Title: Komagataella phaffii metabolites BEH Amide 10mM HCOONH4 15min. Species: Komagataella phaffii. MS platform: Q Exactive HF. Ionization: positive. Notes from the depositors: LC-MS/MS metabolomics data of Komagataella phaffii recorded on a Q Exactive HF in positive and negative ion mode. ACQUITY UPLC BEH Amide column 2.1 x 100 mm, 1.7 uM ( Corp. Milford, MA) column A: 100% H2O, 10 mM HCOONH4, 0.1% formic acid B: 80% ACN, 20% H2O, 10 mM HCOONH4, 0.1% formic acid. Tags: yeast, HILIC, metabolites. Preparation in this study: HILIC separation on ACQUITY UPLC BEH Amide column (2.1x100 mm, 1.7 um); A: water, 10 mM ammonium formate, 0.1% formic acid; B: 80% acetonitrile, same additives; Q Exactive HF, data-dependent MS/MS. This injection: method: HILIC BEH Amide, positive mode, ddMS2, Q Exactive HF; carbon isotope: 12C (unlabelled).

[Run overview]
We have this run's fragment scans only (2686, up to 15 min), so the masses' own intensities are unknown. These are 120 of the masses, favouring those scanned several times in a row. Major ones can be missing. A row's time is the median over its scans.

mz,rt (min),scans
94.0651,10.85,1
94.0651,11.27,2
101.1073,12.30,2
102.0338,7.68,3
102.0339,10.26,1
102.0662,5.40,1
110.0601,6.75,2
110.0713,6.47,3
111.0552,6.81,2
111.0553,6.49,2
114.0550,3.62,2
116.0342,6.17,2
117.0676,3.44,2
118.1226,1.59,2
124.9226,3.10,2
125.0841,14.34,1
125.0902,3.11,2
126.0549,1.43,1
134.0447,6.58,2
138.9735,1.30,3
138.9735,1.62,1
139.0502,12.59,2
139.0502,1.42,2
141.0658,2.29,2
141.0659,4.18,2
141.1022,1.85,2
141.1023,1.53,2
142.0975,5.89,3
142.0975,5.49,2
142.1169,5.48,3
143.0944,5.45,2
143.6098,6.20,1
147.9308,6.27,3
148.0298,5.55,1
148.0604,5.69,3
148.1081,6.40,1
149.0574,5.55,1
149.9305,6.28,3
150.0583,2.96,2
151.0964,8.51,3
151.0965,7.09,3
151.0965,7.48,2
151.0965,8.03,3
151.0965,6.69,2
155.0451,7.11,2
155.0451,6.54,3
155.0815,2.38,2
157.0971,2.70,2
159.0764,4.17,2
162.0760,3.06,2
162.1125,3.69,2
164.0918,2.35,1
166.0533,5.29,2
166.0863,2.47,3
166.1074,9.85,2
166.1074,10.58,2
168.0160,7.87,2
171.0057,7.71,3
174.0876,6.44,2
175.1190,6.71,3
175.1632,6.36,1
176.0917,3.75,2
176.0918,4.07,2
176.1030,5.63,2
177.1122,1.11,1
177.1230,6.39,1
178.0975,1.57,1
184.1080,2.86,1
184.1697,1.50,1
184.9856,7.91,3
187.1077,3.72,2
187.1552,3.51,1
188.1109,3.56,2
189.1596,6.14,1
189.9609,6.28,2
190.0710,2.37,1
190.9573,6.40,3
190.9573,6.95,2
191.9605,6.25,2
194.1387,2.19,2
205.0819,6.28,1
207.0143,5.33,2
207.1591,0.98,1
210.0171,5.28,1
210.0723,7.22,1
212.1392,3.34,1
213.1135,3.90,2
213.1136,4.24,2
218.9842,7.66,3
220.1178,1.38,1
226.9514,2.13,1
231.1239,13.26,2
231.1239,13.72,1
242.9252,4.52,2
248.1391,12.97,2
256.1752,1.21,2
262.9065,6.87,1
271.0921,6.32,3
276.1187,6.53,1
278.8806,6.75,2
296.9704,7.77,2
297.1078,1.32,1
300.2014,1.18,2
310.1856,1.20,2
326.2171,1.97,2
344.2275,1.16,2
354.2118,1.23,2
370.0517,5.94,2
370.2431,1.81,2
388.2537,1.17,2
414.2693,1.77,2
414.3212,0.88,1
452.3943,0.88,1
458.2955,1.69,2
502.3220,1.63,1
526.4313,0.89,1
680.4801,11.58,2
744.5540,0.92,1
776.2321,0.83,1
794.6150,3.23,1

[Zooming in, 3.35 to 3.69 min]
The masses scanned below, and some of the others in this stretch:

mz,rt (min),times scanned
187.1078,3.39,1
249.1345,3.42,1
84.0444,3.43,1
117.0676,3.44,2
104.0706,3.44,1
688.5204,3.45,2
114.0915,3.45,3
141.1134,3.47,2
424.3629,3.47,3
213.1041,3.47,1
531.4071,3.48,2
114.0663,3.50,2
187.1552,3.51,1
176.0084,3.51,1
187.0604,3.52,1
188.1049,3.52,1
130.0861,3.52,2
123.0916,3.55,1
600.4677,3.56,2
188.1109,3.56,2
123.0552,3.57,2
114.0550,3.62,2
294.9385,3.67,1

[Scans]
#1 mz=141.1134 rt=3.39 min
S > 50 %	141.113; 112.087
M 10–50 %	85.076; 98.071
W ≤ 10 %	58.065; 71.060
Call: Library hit: Methenamine; C6H12N4; [M+H]+; C1N2CN3CN1CN(C2)C3. (Triazinanes).
Fragment ions:
- 141.113 precursor
- 112.087 C5H10N3+ (loss of CH3N)
- 98.071 C4H8N3+ (loss of C2H5N)
- 85.076 C4H9N2+ (loss of C2H4N2)
- 71.060 C3H7N2+ (loss of C3H6N2)
- 58.065 C3H8N+ (loss of C3H5N3)

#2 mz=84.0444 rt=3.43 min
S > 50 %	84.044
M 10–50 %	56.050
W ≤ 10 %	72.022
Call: Composition C4H6NO+; not identified further. Possibly formed in the source.
Fragment ions:
- 84.044 precursor
- 56.050 C3H6N+ (loss of CO)

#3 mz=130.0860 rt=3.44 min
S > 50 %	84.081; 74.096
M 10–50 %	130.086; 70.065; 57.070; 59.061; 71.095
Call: Ion C6H12NO2+, likely [M+H]+ of C6H11NO2; structure open.
Chance of each structure for C6H11NO2 [M+H]+:
- 2-iminohexanoic acid, CCCCC(=N)C(=O)O 0.04
- 2-imino-3-methylpentanoic acid, CCC(C)C(=N)C(=O)O 0.04
- Pipecolic acid, O=C(O)C1CCCCN1 0.03
- none of these 0.89
Fragment ions:
- 130.086 precursor
- 84.081 C5H10N+ (loss of CH2O2)
- 74.096 C4H12N+ (loss of C2O2)
- 70.065 C4H8N+ (loss of C2H4O2)
- 57.070 C4H9+ (loss of C2H3NO2)

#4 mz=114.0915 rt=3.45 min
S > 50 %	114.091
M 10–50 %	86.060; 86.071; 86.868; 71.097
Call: Composition C6H12NO+; not identified further. A better scan would help confirm this.

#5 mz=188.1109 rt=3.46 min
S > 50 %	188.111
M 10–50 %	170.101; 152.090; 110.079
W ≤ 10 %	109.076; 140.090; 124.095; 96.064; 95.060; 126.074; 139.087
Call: Composition C8H15N2O3+; not identified further. The selected precursor is its M+1 isotope peak.

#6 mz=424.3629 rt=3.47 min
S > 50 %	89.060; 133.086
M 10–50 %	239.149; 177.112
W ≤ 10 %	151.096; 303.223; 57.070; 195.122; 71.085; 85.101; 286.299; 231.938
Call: Likely Laureth-5, CCCCCCCCCCCCOCCOCCOCCOCCOCCO or a close isomer (C22H46O6, [M+NH4]+). Class: Organooxygen compounds.
Chance of each structure for C22H46O6 [M+NH4]+:
- Laureth-5, CCCCCCCCCCCCOCCOCCOCCOCCOCCO 0.24
- CCCCCCCCCCC(C)OCCOCCOCCOCCOCCO 0.17
- CCCCCCCCCC(CC)OCCOCCOCCOCCOCCO 0.09
- CCCCCCCC(CCCC)OCCOCCOCCOCCOCCO 0.04
- none of these 0.46
Fragment ions:
- 239.149 C10H23O6+
- 195.122 C8H19O5+
- 151.096 C6H15O4+
- 85.101 C6H13+
- 71.085 C5H11+
- 57.070 C4H9+

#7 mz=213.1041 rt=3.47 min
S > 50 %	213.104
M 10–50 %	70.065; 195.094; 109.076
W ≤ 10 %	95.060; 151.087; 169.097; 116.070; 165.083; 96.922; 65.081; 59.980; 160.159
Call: Mass differences fit H2O to 195.094. Low-mass fragments fit 151.087 C8H11N2O+, 109.076 C6H9N2+, 95.060 C5H7N2+, 70.065 C4H8N+.

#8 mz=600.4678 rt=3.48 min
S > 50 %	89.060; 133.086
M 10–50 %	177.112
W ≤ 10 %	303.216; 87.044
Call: Polidocanol, CCCCCCCCCCCCOCCOCCOCCOCCOCCOCCOCCOCCOCCO or a close isomer (C30H62O10, [M+NH4]+). Class: Organooxygen compounds.
Chance of each structure for C30H62O10 [M+NH4]+:
- Polidocanol, CCCCCCCCCCCCOCCOCCOCCOCCOCCOCCOCCOCCOCCO 0.42
- none of these 0.58
Fragment ions:
- 303.216 C16H31O5+
- 177.112 C8H17O4+
- 133.086 C6H13O3+
- 89.060 C4H9O2+
- 87.044 C4H7O2+

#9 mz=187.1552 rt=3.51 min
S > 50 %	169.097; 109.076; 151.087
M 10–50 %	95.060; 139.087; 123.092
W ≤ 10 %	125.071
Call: Unknown.

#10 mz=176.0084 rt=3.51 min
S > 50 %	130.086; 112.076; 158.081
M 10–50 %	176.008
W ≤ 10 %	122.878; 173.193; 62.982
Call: No annotation.

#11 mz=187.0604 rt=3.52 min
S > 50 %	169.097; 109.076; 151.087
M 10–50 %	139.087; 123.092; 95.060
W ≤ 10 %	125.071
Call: Low-mass fragments fit 109.076 C6H9N2+, 95.060 C5H7N2+.

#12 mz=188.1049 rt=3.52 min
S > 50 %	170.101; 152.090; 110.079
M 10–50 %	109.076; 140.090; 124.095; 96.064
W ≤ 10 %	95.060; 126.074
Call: Low-mass fragments fit 109.076 C6H9N2+.

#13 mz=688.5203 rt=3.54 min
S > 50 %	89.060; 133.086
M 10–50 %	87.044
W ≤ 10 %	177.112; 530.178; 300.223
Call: Ion C34H74NO12+, likely [M+NH4]+ of C34H70O12; structure open. Class: Organooxygen compounds.
Chance of each structure for C34H70O12 [M+NH4]+:
- CCCCCCCCCCCCOCCOCCOCCOCCOCCOCCOCCOCCOCCOCCOCCO 0.19
- CCCCCCCCCCC(C)OCCOCCOCCOCCOCCOCCOCCOCCOCCOCCOCCO (in silico) 0.04
- none of these 0.77
Fragment ions:
- 177.112 C8H17O4+
- 133.086 C6H13O3+
- 89.060 C4H9O2+
- 87.044 C4H7O2+

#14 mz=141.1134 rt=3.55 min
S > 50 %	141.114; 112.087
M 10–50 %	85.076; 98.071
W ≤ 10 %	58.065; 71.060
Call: [M+H]+ of Methenamine (C6H12N4); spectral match. N12CN3CN(CN(C3)C1)C2 Regioisomers cannot be ruled out by MS2. Class: Triazinanes.
Fragment ions:
- 141.114 precursor
- 112.087 C5H10N3+ (loss of CH3N)
- 98.071 C4H8N3+ (loss of C2H5N)
- 85.076 C4H9N2+ (loss of C2H4N2)
- 71.060 C3H7N2+ (loss of C3H6N2)
- 58.065 C3H8N+ (loss of C3H5N3)

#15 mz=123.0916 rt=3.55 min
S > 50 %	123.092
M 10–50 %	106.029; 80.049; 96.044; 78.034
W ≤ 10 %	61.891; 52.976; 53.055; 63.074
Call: Ion C7H11N2+, likely [M+H]+ of C7H10N2; structure open.

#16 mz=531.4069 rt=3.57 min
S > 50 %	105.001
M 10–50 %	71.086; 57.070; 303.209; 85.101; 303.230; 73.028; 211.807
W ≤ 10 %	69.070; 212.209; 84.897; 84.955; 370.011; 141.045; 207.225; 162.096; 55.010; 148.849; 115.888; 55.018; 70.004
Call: Likely CCCCCCCCCCCCOC(=O)CCSCCC(=O)OCCCCCCC(O)CCCCC or a close isomer (C30H58O5S, [M+H]+). Class: Carboxylic acids and derivatives. A better scan would help confirm this.
Fragment ions:
- 105.001 C3H5O2S+
- 85.101 C6H13+
- 73.028 C3H5O2+
- 71.086 C5H11+
- 69.070 C5H9+
- 57.070 C4H9+
- 55.018 C3H3O+

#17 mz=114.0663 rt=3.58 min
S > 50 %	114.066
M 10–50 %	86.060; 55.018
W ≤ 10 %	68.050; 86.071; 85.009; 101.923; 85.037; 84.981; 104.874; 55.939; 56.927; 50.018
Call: Tentative composition C4H8N3O+.

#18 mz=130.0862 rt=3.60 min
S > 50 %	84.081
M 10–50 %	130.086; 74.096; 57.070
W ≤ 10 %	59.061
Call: Ion C6H12NO2+, likely [M+H]+ of C6H11NO2; structure open. Class: Carboxylic acids and derivatives.
Chance of each structure for C6H11NO2 [M+H]+:
- Pipecolic acid, O=C(O)C1CCCCN1 0.10
- none of these 0.90
Fragment ions:
- 130.086 precursor
- 84.081 C5H10N+ (loss of CH2O2)
- 74.096 C4H12N+ (loss of C2O2)
- 57.070 C4H9+ (loss of C2H3NO2)

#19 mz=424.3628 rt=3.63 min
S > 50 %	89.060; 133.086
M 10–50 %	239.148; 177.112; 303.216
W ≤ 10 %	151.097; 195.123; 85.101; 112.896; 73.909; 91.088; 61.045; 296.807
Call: Laureth-5, CCCCCCCCCCCCOCCOCCOCCOCCOCCO or a close isomer (C22H46O6, [M+NH4]+). Class: Organooxygen compounds.
Chance of each structure for C22H46O6 [M+NH4]+:
- Laureth-5, CCCCCCCCCCCCOCCOCCOCCOCCOCCO 0.39
- none of these 0.61
Fragment ions:
- 239.148 C10H23O6+
- 195.123 C8H19O5+
- 151.097 C6H15O4+
- 85.101 C6H13+

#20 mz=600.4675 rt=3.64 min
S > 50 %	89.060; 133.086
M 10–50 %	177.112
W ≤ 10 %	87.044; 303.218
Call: Polidocanol, CCCCCCCCCCCCOCCOCCOCCOCCOCCOCCOCCOCCOCCO or a close isomer (C30H62O10, [M+NH4]+). Class: Organooxygen compounds.
Chance of each structure for C30H62O10 [M+NH4]+:
- Polidocanol, CCCCCCCCCCCCOCCOCCOCCOCCOCCOCCOCCOCCOCCO 0.44
- none of these 0.56
Fragment ions:
- 177.112 C8H17O4+
- 133.086 C6H13O3+
- 89.060 C4H9O2+
- 87.044 C4H7O2+

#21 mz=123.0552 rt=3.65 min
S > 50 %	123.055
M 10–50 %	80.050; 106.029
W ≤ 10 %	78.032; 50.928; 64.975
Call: Tentatively Nicotinamide, NC(=O)c1cccnc1 or a related isomer (C6H6N2O, [M+H]+). Class: Pyridines and derivatives.
Chance of each structure for C6H6N2O [M+H]+:
- Nicotinamide, NC(=O)c1cccnc1 0.48
- none of these 0.52
Fragment ions:
- 123.055 precursor
- 106.029 C6H4NO+ (loss of NH3)
- 80.050 C5H6N+ (loss of HNCO)

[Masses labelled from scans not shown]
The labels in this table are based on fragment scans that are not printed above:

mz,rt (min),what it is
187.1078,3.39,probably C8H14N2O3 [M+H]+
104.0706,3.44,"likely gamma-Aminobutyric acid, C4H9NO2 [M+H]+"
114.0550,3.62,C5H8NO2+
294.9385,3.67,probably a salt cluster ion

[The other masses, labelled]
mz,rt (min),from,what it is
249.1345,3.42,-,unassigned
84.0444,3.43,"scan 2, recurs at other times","probably C4H6NO+ (perhaps background, or a peak's tail)"
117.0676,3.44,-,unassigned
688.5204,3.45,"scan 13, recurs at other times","probably C34H70O12 [M+NH4]+ (perhaps background, or a peak's tail)"
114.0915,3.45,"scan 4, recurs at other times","probably C6H12NO+ (perhaps background, or a peak's tail)"
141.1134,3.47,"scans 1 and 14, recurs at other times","putatively Methenamine, C6H12N4 [M+H]+, usually a lab contaminant (perhaps background, or a peak's tail)"
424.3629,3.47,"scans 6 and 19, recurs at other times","likely Laureth-5 or an isomer, C22H46O6 [M+NH4]+, usually a lab contaminant (perhaps background, or a peak's tail)"
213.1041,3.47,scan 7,unassigned
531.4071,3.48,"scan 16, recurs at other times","likely CCCCCCCCCCCCOC(=O)CCSCCC(=O)OCCCCCCC(O)CCCCC or an isomer, C30H58O5S [M+H]+, usually a lab contaminant (perhaps background, or a peak's tail)"
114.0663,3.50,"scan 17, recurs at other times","tentatively C4H8N3O+ (perhaps background, or a peak's tail)"
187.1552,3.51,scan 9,unassigned
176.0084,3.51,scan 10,unassigned
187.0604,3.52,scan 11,unassigned
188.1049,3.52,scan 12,unassigned
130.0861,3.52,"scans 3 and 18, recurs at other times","probably C6H11NO2 [M+H]+ (perhaps background, or a peak's tail)"
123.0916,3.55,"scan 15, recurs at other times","probably C7H10N2 [M+H]+ (perhaps background, or a peak's tail)"
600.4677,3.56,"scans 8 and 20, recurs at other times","Polidocanol or an isomer, C30H62O10 [M+NH4]+, usually a lab contaminant (perhaps background, or a peak's tail)"
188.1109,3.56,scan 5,perhaps an isotope peak of C8H15N2O3+
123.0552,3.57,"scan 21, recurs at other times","tentatively Nicotinamide or an isomer, C6H6N2O [M+H]+ (perhaps background, or a peak's tail)"